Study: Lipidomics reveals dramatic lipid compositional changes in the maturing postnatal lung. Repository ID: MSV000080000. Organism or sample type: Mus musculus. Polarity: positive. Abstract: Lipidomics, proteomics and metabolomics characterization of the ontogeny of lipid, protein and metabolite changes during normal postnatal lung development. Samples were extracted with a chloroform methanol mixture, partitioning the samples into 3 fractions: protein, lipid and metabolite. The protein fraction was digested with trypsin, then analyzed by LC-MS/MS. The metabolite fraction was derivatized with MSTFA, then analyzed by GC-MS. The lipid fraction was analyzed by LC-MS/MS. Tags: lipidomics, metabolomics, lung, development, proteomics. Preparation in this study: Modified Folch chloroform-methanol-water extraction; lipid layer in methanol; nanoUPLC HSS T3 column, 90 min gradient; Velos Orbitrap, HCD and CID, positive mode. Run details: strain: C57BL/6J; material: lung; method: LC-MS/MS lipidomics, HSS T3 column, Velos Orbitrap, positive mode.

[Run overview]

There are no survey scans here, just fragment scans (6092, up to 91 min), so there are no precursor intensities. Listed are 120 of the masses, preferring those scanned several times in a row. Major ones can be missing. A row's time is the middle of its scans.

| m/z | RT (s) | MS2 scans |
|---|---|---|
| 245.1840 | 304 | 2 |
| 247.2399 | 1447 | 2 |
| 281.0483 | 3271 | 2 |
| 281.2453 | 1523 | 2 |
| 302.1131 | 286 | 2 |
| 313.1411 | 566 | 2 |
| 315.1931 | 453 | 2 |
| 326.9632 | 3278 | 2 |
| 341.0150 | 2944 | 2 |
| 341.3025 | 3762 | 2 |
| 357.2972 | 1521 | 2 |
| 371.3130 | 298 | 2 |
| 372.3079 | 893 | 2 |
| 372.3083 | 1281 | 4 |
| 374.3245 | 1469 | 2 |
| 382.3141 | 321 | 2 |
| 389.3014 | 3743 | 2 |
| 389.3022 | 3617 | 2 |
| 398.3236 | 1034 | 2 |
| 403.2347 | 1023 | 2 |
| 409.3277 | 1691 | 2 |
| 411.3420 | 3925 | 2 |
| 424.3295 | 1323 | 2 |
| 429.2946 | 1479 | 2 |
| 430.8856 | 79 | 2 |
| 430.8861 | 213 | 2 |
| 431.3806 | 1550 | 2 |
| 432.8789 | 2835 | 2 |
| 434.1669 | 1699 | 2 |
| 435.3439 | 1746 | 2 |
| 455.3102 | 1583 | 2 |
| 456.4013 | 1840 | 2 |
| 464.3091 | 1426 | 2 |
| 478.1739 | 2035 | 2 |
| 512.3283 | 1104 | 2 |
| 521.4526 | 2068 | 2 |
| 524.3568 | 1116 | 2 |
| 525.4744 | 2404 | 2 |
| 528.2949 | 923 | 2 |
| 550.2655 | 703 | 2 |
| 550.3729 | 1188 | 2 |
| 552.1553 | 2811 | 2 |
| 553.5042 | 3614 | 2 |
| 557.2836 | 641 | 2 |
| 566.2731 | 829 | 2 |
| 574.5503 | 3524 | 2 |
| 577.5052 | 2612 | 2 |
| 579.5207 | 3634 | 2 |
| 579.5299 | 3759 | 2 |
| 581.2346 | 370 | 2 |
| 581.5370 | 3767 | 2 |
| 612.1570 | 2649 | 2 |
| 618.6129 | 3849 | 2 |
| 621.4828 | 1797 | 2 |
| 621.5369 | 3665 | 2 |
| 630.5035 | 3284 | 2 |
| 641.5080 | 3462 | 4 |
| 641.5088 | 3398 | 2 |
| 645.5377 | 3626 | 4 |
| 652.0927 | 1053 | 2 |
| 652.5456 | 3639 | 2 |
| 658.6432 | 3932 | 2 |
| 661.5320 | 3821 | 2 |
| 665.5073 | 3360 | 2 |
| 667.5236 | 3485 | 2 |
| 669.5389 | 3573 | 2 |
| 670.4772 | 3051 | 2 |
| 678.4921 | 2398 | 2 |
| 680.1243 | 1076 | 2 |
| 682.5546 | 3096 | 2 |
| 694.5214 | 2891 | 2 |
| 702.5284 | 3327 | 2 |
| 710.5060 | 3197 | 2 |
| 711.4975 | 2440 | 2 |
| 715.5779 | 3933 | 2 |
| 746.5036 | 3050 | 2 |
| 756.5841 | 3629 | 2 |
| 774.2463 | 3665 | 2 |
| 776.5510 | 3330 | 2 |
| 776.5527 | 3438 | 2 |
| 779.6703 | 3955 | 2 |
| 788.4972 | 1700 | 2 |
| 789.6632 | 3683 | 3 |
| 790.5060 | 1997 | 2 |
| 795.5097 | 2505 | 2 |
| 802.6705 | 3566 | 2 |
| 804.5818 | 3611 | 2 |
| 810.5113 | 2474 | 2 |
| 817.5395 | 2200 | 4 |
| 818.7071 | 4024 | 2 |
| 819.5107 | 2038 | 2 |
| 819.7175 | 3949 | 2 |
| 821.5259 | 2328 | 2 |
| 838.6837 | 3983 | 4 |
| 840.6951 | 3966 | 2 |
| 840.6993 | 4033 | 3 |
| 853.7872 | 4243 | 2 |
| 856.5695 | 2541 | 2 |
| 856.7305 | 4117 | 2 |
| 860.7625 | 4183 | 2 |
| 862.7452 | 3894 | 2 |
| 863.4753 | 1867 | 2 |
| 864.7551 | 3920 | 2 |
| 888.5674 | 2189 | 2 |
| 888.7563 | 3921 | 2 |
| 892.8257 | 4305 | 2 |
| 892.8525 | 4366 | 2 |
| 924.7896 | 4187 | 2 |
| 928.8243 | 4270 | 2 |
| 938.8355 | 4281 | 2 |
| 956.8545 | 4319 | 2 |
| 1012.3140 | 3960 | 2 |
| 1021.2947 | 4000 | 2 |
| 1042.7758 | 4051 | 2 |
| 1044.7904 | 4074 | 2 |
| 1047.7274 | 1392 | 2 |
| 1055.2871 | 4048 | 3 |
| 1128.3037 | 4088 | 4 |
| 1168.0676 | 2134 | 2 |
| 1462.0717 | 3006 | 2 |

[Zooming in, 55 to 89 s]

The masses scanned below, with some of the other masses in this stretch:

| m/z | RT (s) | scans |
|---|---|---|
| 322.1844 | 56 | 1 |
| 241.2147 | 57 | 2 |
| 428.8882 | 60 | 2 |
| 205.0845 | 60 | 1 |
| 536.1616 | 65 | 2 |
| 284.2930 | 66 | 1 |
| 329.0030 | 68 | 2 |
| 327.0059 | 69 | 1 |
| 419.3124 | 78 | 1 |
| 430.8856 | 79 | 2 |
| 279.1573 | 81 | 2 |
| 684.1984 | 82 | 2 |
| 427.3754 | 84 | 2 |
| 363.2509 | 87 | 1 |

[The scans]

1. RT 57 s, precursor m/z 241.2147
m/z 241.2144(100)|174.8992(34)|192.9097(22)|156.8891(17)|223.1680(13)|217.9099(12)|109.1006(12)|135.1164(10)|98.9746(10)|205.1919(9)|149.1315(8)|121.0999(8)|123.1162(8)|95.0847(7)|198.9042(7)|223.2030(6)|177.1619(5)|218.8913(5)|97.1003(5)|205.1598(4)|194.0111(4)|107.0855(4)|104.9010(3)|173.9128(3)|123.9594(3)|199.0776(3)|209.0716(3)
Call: Tentative composition C15H29O2+.

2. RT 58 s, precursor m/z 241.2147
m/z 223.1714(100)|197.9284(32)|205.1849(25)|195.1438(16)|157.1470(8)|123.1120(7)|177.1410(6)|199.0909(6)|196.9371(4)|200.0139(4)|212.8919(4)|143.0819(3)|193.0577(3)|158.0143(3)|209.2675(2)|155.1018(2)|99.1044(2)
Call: Tentative composition C15H29O2+. This scan alone may not settle the call. Much of the strong signal is not assigned to this ion.

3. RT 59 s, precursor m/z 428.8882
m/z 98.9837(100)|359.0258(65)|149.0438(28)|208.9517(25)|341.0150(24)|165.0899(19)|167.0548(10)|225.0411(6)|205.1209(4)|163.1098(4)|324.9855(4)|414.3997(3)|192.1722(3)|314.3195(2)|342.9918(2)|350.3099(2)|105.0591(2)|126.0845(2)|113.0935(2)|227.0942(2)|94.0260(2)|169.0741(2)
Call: Composition C9H16Cl6O4P+; not identified further. Much of the strong signal is not assigned to this ion.

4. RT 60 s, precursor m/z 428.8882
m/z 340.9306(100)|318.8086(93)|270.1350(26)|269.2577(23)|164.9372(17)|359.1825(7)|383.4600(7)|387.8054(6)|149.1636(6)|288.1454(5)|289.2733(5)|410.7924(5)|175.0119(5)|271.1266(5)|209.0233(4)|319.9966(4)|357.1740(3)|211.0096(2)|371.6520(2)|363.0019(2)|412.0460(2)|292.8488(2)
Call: Composition C9H16Cl6O4P+; not identified further. This scan alone may not settle the call. Much of the strong signal is not assigned to this ion.

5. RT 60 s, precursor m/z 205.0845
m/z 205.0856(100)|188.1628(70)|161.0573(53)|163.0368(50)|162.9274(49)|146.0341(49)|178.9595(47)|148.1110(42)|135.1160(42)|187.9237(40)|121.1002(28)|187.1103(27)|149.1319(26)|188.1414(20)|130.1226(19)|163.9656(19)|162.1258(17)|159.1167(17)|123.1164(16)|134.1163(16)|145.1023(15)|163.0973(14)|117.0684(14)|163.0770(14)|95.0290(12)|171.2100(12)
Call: Small ions: 130.1226 C7H16NO+, 121.1002 C9H13+.

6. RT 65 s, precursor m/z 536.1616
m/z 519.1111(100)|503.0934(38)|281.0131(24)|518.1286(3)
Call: Likely siloxane background ion. This scan alone may not settle the call.

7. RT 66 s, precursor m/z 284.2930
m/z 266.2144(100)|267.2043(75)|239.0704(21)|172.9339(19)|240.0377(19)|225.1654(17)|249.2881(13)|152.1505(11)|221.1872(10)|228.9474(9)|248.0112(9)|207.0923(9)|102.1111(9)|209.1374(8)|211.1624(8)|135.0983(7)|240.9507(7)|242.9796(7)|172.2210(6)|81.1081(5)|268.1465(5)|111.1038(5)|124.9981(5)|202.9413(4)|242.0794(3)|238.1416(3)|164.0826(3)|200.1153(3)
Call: Tentative composition C18H38NO+. Much of the strong signal is not assigned to this ion.

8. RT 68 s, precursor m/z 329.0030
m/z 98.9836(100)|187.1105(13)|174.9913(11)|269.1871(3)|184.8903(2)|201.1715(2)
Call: Tentative composition C9H19Cl3O4P+. The selected precursor is its M+2 isotope peak.

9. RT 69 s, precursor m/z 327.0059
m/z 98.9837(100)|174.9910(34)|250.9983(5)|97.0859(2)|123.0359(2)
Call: Tentative composition C9H19Cl3O4P+.

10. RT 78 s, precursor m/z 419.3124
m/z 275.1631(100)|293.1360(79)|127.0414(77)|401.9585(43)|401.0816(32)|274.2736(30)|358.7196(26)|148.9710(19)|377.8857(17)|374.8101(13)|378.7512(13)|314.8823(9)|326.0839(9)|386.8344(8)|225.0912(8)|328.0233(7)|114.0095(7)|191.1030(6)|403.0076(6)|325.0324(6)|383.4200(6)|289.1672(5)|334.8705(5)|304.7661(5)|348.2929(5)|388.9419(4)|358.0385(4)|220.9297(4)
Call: Tentative composition C26H43O4+. Much of the strong signal is not assigned to this ion.

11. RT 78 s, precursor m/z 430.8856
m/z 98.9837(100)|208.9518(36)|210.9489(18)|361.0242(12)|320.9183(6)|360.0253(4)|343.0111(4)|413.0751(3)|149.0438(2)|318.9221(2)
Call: Likely inorganic or metal-containing ion.

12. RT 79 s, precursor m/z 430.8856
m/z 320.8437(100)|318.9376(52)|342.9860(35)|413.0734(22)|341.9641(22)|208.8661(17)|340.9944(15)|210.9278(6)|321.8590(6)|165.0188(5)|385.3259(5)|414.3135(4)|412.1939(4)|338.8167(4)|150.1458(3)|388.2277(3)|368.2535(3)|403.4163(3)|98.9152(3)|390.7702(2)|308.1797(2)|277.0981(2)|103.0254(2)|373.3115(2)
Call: Likely inorganic or metal-containing ion. This scan alone may not settle the call.

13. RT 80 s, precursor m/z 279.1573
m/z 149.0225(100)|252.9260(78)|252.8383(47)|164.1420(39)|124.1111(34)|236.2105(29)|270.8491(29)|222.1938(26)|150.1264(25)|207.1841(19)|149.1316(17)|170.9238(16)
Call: C16H23O4+; most likely C16H22O4 as [M+H]+. No structure assigned.

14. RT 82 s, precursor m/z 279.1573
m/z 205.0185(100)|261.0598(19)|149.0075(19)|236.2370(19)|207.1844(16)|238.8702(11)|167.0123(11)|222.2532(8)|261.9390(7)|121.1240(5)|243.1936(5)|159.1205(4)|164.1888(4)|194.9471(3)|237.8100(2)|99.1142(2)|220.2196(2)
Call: Tentative composition C16H23O4+. This scan alone may not settle the call. Much of the strong signal is not assigned to this ion.

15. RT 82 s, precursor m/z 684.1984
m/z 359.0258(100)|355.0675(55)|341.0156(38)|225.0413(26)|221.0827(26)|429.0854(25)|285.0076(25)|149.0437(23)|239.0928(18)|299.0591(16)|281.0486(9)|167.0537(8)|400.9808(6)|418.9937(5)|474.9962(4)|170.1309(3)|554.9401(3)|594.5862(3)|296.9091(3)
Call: Likely siloxane background ion.

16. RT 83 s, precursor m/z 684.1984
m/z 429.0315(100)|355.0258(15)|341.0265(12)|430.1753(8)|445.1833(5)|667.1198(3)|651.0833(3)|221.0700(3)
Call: Likely siloxane background ion. This scan alone may not settle the call.

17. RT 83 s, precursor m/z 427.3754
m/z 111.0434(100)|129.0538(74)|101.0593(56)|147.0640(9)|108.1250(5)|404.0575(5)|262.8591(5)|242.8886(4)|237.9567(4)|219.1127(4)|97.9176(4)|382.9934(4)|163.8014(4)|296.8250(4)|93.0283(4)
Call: C26H51O4+; most likely C26H50O4 as [M+H]+. No structure assigned. Class: Fatty Acyls.
Peak formulas, by exact mass:
147.0640 C6H11O4+
129.0538 C6H9O3+
111.0434 C6H7O2+
101.0593 C5H9O2+
Ranked candidates for C26H50O4 [M+H]+:
bis(8-methylnonyl) hexanedioate, CC(C)CCCCCCCOC(=O)CCCCC(=O)OCCCCCCCC(C)C (0.21)
didecyl hexanedioate, CCCCCCCCCCOC(=O)CCCCC(=O)OCCCCCCCCCC (0.08)
bis(5-methyl-2-propan-2-ylhexyl) hexanedioate, CC(C)CCC(COC(=O)CCCCC(=O)OCC(CCC(C)C)C(C)C)C(C)C (0.03)
not listed (0.68)

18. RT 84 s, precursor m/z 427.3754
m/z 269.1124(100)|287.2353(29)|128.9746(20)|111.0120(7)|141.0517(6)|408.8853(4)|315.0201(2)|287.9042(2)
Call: Composition C26H51O4+; not identified further. This scan alone may not settle the call. Much of the strong signal is not assigned to this ion.

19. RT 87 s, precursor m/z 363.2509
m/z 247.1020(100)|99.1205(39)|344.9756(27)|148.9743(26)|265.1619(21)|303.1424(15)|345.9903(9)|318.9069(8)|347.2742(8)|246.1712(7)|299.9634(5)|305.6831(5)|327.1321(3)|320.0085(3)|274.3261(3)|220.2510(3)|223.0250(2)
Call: Tentative composition C22H35O4+. This scan alone may not settle the call. Much of the strong signal is not assigned to this ion.

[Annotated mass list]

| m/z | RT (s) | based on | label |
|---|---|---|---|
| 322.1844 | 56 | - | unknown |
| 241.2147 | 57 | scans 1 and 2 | tentatively C15H29O2+ |
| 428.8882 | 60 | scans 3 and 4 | probably C9H16Cl6O4P+ (the spectrum may be mixed) |
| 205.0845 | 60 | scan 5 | unknown |
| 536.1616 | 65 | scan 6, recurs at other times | probably a siloxane background ion (perhaps background, or a peak's tail) |
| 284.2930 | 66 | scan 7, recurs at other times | tentatively C18H38NO+ (the spectrum may be mixed) (perhaps background, or a peak's tail) |
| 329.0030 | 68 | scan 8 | perhaps an isotope peak of C9H19Cl3O4P+ |
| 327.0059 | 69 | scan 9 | tentatively C9H19Cl3O4P+ |
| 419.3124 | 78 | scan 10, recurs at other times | tentatively C26H43O4+ (the spectrum may be mixed) (perhaps background, or a peak's tail) |
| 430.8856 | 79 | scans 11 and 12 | probably an inorganic or metal-containing ion |
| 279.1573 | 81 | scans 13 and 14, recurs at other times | probably C16H22O4 [M+H]+ (perhaps background, or a peak's tail) |
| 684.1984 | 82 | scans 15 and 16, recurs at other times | probably a siloxane background ion (perhaps background, or a peak's tail) |
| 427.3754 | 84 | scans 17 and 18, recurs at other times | probably C26H50O4 [M+H]+ (perhaps background, or a peak's tail) |
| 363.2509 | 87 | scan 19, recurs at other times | tentatively C22H35O4+ (the spectrum may be mixed) (perhaps background, or a peak's tail) |